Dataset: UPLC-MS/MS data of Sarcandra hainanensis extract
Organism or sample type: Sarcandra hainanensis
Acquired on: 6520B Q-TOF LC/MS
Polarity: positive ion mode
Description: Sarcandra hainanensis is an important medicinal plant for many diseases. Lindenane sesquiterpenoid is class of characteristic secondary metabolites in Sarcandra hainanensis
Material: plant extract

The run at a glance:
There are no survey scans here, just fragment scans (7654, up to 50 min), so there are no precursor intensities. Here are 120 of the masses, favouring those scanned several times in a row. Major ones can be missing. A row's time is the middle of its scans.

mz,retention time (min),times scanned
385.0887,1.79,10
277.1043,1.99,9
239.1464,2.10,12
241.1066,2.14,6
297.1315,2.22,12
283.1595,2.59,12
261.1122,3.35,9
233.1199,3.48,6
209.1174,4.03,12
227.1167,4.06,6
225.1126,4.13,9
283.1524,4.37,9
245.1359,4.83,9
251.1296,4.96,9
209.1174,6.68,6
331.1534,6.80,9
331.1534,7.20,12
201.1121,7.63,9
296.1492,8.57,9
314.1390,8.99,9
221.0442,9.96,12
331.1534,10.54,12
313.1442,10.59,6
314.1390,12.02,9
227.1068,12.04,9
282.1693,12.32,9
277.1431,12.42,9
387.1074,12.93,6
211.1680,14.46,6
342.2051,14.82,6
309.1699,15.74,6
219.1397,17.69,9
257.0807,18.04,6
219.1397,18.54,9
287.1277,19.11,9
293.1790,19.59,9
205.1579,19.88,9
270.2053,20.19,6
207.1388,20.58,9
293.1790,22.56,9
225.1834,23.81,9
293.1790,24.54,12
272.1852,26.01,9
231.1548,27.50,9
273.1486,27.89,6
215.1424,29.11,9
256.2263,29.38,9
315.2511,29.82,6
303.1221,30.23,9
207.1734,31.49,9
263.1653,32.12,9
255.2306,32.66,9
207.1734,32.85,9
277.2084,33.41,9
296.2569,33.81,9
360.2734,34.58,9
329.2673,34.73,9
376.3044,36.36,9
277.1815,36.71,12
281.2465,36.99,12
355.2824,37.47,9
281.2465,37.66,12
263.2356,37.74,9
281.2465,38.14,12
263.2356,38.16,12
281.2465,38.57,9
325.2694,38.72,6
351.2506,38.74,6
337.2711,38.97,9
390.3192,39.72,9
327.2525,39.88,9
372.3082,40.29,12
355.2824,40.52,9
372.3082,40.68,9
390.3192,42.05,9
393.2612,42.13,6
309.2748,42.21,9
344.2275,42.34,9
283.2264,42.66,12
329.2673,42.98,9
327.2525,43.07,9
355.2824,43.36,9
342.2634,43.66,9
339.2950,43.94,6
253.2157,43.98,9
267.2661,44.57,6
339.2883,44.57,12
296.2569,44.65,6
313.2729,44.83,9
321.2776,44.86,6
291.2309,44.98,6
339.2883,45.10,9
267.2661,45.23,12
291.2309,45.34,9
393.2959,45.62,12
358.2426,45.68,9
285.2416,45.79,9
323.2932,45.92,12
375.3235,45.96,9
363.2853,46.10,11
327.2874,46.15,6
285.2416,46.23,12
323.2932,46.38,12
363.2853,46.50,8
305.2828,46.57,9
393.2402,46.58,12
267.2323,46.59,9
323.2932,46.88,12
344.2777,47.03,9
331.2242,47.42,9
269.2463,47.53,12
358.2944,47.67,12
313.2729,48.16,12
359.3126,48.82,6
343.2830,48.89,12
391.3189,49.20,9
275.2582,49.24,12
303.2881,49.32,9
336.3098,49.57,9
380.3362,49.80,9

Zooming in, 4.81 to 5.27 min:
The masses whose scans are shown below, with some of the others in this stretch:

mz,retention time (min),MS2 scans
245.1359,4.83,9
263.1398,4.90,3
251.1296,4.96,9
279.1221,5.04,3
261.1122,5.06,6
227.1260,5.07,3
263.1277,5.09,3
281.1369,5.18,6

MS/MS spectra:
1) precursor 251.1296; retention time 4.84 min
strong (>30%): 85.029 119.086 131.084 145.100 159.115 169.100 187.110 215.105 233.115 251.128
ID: Tentative composition C14H19O4+.
Fragment ions:
m/z 85.029 C4H5O2+
m/z 119.086 C9H11+
m/z 159.115 C12H15+ loss of C2H4O4
m/z 169.100 C13H13+
m/z 187.110 C13H15O+ loss of CH2O2 + H2O
m/z 215.105 C14H15O2+ loss of 2 H2O
m/z 233.115 C14H17O3+ loss of H2O
m/z 251.128 precursor

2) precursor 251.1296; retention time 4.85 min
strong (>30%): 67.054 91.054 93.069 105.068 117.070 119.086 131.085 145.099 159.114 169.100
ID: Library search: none. No confident formula. Fragments with one fitting formula: 119.086 C9H11+, 117.070 C9H9+.

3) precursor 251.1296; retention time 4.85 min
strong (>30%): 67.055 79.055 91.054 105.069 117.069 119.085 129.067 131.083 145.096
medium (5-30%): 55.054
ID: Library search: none. No confident formula. Fragments with one fitting formula: 119.085 C9H11+, 91.054 C7H7+, 79.055 C6H7+, 67.055 C5H7+, 55.054 C4H7+. Commonly read as 91.054 (benzyl or tropylium), though other structures fit.

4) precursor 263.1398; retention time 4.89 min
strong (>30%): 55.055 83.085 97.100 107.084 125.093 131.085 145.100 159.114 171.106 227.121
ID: Tentative composition C14H19N2O3+. The call may need more than this one scan.
Candidates for C14H18N2O3 [M+H]+, with the chance of each:
Prolylyphenylalanine, O=C(O)C(Cc1ccccc1)NC(=O)C1CCCN1, p=0.34
something else, p=0.66
Fragment ions:
m/z 55.055 C4H7+
m/z 83.085 C6H11+
m/z 97.100 C7H13+
m/z 107.084 C8H11+

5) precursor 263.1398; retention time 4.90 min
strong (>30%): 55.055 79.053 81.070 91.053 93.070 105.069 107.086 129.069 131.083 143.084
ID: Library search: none. Candidate ion formulas, none certain: C19H19O+ 0.35; C14H19N2O3+ 0.09. Fragments with one fitting formula: 107.086 C8H11+, 93.070 C7H9+, 81.070 C6H9+, 55.055 C4H7+.

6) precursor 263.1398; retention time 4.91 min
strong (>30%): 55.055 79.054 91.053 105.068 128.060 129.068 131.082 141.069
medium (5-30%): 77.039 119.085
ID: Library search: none. Candidate ion formulas, none certain: C11H23N2O3S+ 0.12; C14H19N2O3+ 0.10; C17H20NaO+ 0.09. Fragments with one fitting formula: 141.069 C11H9+, 79.054 C6H7+, 77.039 C6H5+, 55.055 C4H7+.

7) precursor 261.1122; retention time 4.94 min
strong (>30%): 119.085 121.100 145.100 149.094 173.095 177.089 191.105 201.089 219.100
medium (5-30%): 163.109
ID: Tentative composition C15H17O4+.
Fragment ions:
m/z 119.085 C9H11+
m/z 149.094 C10H13O+
m/z 173.095 C12H13O+ loss of C3H4O3
m/z 177.089 C11H13O2+ loss of C4H4O2
m/z 191.105 C12H15O2+ loss of C3H2O2
m/z 201.089 C13H13O2+ loss of C2H4O2
m/z 219.100 C13H15O3+ loss of C2H2O

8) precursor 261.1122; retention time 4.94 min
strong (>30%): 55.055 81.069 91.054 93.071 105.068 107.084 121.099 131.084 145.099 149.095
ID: C15H17O4+; most likely C15H16O4 as [M+H]+. No structure assigned. A better scan would help confirm this.
Fragment ions:
m/z 55.055 C4H7+
m/z 81.069 C6H9+
m/z 91.054 C7H7+
m/z 93.071 C7H9+
m/z 105.068 C8H9+
m/z 107.084 C8H11+
m/z 149.095 C10H13O+

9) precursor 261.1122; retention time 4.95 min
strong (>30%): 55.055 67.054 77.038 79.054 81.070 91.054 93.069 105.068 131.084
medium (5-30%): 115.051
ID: C15H17O4+; most likely C15H16O4 as [M+H]+. No structure assigned.
Fragment ions:
m/z 55.055 C4H7+
m/z 67.054 C5H7+
m/z 77.038 C6H5+
m/z 79.054 C6H7+
m/z 81.070 C6H9+
m/z 91.054 C7H7+
m/z 93.069 C7H9+
m/z 105.068 C8H9+

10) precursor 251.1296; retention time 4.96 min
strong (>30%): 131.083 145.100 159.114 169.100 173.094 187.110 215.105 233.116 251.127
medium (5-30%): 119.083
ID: Tentative composition C14H19O4+.
Fragment ions:
m/z 119.083 C9H11+
m/z 169.100 C13H13+
m/z 173.094 C12H13O+ loss of C2H6O3
m/z 187.110 C13H15O+ loss of CH2O2 + H2O
m/z 215.105 C14H15O2+ loss of 2 H2O
m/z 233.116 C14H17O3+ loss of H2O
m/z 251.127 precursor

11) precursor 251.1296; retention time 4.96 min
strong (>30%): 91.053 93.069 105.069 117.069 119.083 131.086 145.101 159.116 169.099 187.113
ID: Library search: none. No confident formula. Mass differences fit CH2O2 + H2O to 187.113.

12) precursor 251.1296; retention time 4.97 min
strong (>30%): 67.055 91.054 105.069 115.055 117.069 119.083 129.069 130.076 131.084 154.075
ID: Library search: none. No confident formula. Fragments with one fitting formula: 115.055 C9H7+, 91.054 C7H7+, 67.055 C5H7+. Commonly read as 91.054 (benzyl or tropylium), though other structures fit.

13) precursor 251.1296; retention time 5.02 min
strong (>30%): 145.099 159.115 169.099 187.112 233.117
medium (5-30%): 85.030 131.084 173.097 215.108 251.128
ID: Tentative composition C14H19O4+.
Fragment ions:
m/z 159.115 C12H15+ loss of C2H4O4
m/z 169.099 C13H13+
m/z 173.097 C12H13O+ loss of C2H6O3
m/z 187.112 C13H15O+ loss of CH2O2 + H2O
m/z 215.108 C14H15O2+ loss of 2 H2O
m/z 233.117 C14H17O3+ loss of H2O
m/z 251.128 precursor

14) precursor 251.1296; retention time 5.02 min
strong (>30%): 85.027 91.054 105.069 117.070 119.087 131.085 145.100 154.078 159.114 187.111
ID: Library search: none. No confident formula. Mass differences fit C5H8O4 to 119.087. Fragments with one fitting formula: 117.070 C9H9+, 91.054 C7H7+. Commonly read as 91.054 (benzyl or tropylium), though other structures fit.

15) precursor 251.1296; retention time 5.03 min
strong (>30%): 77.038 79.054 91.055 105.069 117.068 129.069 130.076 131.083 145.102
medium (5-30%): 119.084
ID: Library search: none. Candidate ion formulas, none certain: C11H23O4S+ 0.30. Fragments with one fitting formula: 91.055 C7H7+, 79.054 C6H7+, 77.038 C6H5+. Commonly read as 91.055 (benzyl or tropylium), though other structures fit.

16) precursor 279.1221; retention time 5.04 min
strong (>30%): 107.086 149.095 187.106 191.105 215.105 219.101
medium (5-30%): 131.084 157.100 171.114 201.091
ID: C15H19O5+; most likely C15H18O5 as [M+H]+. No structure assigned.
Fragment ions:
m/z 107.086 C8H11+
m/z 149.095 C10H13O+
m/z 157.100 C12H13+
m/z 191.105 C12H15O2+ loss of C3H4O3
m/z 201.091 C13H13O2+ loss of C2H6O3
m/z 215.105 C14H15O2+ loss of CH2O2 + H2O
m/z 219.101 C13H15O3+ loss of C2H4O2

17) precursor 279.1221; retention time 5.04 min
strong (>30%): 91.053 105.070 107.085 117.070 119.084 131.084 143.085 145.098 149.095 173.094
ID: C15H19O5+; most likely C15H18O5 as [M+H]+. No structure assigned.
Fragment ions:
m/z 91.053 C7H7+
m/z 105.070 C8H9+
m/z 107.085 C8H11+
m/z 117.070 C9H9+
m/z 119.084 C9H11+
m/z 143.085 C11H11+
m/z 149.095 C10H13O+
m/z 173.094 C12H13O+

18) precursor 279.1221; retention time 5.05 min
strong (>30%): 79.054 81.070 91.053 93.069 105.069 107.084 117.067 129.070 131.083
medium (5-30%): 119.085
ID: C15H19O5+; most likely C15H18O5 as [M+H]+. No structure assigned.
Fragment ions:
m/z 79.054 C6H7+
m/z 81.070 C6H9+
m/z 91.053 C7H7+
m/z 93.069 C7H9+
m/z 105.069 C8H9+
m/z 107.084 C8H11+
m/z 119.085 C9H11+

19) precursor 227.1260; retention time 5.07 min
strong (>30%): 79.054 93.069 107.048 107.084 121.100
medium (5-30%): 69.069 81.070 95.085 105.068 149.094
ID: C12H19O4+; most likely C12H18O4 as [M+H]+. No structure assigned.
Fragment ions:
m/z 69.069 C5H9+
m/z 79.054 C6H7+
m/z 81.070 C6H9+
m/z 93.069 C7H9+
m/z 95.085 C7H11+
m/z 105.068 C8H9+
m/z 107.048 C7H7O+
m/z 107.084 C8H11+
m/z 149.094 C10H13O+ loss of C2H6O3

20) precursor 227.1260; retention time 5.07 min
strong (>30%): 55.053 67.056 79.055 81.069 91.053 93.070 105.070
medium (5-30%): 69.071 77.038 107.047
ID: Ion formula C12H19O4+; adduct and structure open.
Fragment ions:
m/z 55.053 C4H7+
m/z 69.071 C5H9+
m/z 77.038 C6H5+
m/z 79.055 C6H7+
m/z 81.069 C6H9+
m/z 91.053 C7H7+
m/z 93.070 C7H9+
m/z 105.070 C8H9+
m/z 107.047 C7H7O+

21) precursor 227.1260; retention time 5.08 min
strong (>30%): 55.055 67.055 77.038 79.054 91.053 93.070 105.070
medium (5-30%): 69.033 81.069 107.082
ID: Tentative composition C12H19O4+.
Fragment ions:
m/z 55.055 C4H7+
m/z 67.055 C5H7+
m/z 69.033 C4H5O+
m/z 77.038 C6H5+
m/z 79.054 C6H7+
m/z 81.069 C6H9+
m/z 91.053 C7H7+
m/z 93.070 C7H9+
m/z 105.070 C8H9+

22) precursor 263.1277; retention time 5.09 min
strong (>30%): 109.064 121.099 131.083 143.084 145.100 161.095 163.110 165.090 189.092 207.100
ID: C15H19O4+; most likely C15H18O4 as [M+H]+. No structure assigned.
Candidates for C15H18O4 [M+H]+, with the chance of each:
Helenalin, C=C1C(=O)OC2CC(C)C3C=CC(=O)C3(C)C(O)C12, p=0.12
CC1=C2C3OC(=O)C(C)C3CCC3(C)OC23C(=O)C1, p=0.03
something else, p=0.85
Fragment ions:
m/z 109.064 C7H9O+
m/z 143.084 C11H11+
m/z 161.095 C11H13O+
m/z 163.110 C11H15O+
m/z 165.090 C10H13O2+ loss of C5H6O2
m/z 189.092 C12H13O2+ loss of C3H6O2
m/z 207.100 C12H15O3+ loss of C3H4O

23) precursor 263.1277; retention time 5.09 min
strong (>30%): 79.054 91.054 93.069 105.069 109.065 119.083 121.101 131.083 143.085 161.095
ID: C15H19O4+; most likely C15H18O4 as [M+H]+. No structure assigned.
Fragment ions:
m/z 79.054 C6H7+
m/z 91.054 C7H7+
m/z 93.069 C7H9+
m/z 105.069 C8H9+
m/z 109.065 C7H9O+
m/z 143.085 C11H11+
m/z 161.095 C11H13O+

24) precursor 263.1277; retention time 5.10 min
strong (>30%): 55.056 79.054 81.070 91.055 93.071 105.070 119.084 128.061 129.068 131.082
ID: C15H19O4+; most likely C15H18O4 as [M+H]+. No structure assigned. Likely class: Prenol lipids.
Fragment ions:
m/z 79.054 C6H7+
m/z 81.070 C6H9+
m/z 91.055 C7H7+
m/z 105.070 C8H9+
m/z 119.084 C9H11+

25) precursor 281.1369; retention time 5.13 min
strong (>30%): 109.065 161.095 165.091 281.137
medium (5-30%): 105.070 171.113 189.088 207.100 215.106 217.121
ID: Ion formula C15H21O5+; adduct and structure open.
Fragment ions:
m/z 105.070 C8H9+
m/z 109.065 C7H9O+
m/z 161.095 C11H13O+
m/z 165.091 C10H13O2+
m/z 207.100 C12H15O3+ loss of C3H6O2
m/z 215.106 C14H15O2+
m/z 217.121 C14H17O2+ loss of CH2O2 + H2O
m/z 281.137 precursor

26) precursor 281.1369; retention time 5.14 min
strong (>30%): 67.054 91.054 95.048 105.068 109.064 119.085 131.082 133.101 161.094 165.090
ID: C15H21O5+; most likely C15H20O5 as [M+H]+. No structure assigned.
Candidates for C15H20O5 [M+H]+, with the chance of each:
CC1=C2CCC(C)C3CCC4(C)OOC23C(OC1=O)O4, p=0.14
something else, p=0.86
Fragment ions:
m/z 67.054 C5H7+
m/z 91.054 C7H7+
m/z 95.048 C6H7O+
m/z 105.068 C8H9+
m/z 109.064 C7H9O+
m/z 119.085 C9H11+
m/z 161.094 C11H13O+
m/z 165.090 C10H13O2+

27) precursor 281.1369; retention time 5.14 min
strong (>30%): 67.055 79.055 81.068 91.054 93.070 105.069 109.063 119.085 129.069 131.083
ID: C15H21O5+; most likely C15H20O5 as [M+H]+. No structure assigned.
Fragment ions:
m/z 67.055 C5H7+
m/z 79.055 C6H7+
m/z 81.068 C6H9+
m/z 91.054 C7H7+
m/z 93.070 C7H9+
m/z 105.069 C8H9+
m/z 109.063 C7H9O+
m/z 119.085 C9H11+

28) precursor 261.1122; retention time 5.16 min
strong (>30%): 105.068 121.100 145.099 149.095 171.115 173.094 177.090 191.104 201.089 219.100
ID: Tentative composition C15H17O4+.
Fragment ions:
m/z 105.068 C8H9+
m/z 149.095 C10H13O+
m/z 171.115 C13H15+ loss of C2H2O4
m/z 173.094 C12H13O+ loss of C3H4O3
m/z 177.090 C11H13O2+ loss of C4H4O2
m/z 191.104 C12H15O2+ loss of C3H2O2
m/z 201.089 C13H13O2+ loss of C2H4O2
m/z 219.100 C13H15O3+ loss of C2H2O

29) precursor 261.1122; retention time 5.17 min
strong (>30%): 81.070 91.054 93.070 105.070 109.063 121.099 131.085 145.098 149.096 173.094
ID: C15H17O4+; most likely C15H16O4 as [M+H]+. No structure assigned. A better scan would help confirm this.
Fragment ions:
m/z 81.070 C6H9+
m/z 91.054 C7H7+
m/z 93.070 C7H9+
m/z 105.070 C8H9+
m/z 109.063 C7H9O+
m/z 149.096 C10H13O+
m/z 173.094 C12H13O+ loss of C3H4O3

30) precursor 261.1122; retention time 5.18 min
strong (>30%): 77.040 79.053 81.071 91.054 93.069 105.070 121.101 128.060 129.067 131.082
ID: C15H17O4+; most likely C15H16O4 as [M+H]+. No structure assigned.
Fragment ions:
m/z 79.053 C6H7+
m/z 81.071 C6H9+
m/z 91.054 C7H7+
m/z 93.069 C7H9+
m/z 105.070 C8H9+

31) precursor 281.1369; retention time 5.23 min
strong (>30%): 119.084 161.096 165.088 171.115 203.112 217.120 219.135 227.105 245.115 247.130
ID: C15H21O5+; most likely C15H20O5 as [M+H]+. No structure assigned.
Fragment ions:
m/z 119.084 C9H11+
m/z 161.096 C11H13O+
m/z 171.115 C13H15+
m/z 217.120 C14H17O2+ loss of CH2O2 + H2O
m/z 219.135 C14H19O2+ loss of CH2O3
m/z 227.105 C15H15O2+ loss of 3 H2O
m/z 245.115 C15H17O3+ loss of 2 H2O

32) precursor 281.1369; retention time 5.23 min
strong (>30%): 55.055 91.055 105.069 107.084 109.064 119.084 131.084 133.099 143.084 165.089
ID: C15H21O5+; most likely C15H20O5 as [M+H]+. No structure assigned.
Candidates for C15H20O5 [M+H]+, with the chance of each:
CC1=C2CCC(C)C3CCC4(C)OOC23C(OC1=O)O4, p=0.14
something else, p=0.86
Fragment ions:
m/z 55.055 C4H7+
m/z 91.055 C7H7+
m/z 105.069 C8H9+
m/z 107.084 C8H11+
m/z 109.064 C7H9O+
m/z 119.084 C9H11+
m/z 143.084 C11H11+
m/z 165.089 C10H13O2+

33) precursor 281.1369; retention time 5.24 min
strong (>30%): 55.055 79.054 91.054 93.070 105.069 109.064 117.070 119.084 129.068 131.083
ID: C15H21O5+; most likely C15H20O5 as [M+H]+. No structure assigned.
Candidates for C15H20O5 [M+H]+, with the chance of each:
Artemisitene, C=C1C(=O)OC2OC3(C)CCC4C(C)CCC1C24OO3, p=0.25
something else, p=0.75
Fragment ions:
m/z 55.055 C4H7+
m/z 79.054 C6H7+
m/z 91.054 C7H7+
m/z 93.070 C7H9+
m/z 105.069 C8H9+
m/z 109.064 C7H9O+
m/z 117.070 C9H9+
m/z 119.084 C9H11+

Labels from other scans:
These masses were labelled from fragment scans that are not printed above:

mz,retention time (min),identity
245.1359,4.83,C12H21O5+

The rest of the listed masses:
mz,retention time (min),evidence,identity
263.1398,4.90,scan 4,tentatively C14H19N2O3+
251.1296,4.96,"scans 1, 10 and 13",tentatively C14H19O4+
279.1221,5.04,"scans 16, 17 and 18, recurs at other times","probably C15H18O5 [M+H]+ (perhaps background, or a peak's tail)"
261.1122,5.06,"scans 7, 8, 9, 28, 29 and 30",probably C15H16O4 [M+H]+
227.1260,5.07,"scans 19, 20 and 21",probably C12H18O4 [M+H]+
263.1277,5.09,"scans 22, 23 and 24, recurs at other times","probably C15H18O4 [M+H]+ (perhaps background, or a peak's tail)"
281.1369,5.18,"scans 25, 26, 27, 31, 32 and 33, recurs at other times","probably C15H20O5 [M+H]+ (perhaps background, or a peak's tail)"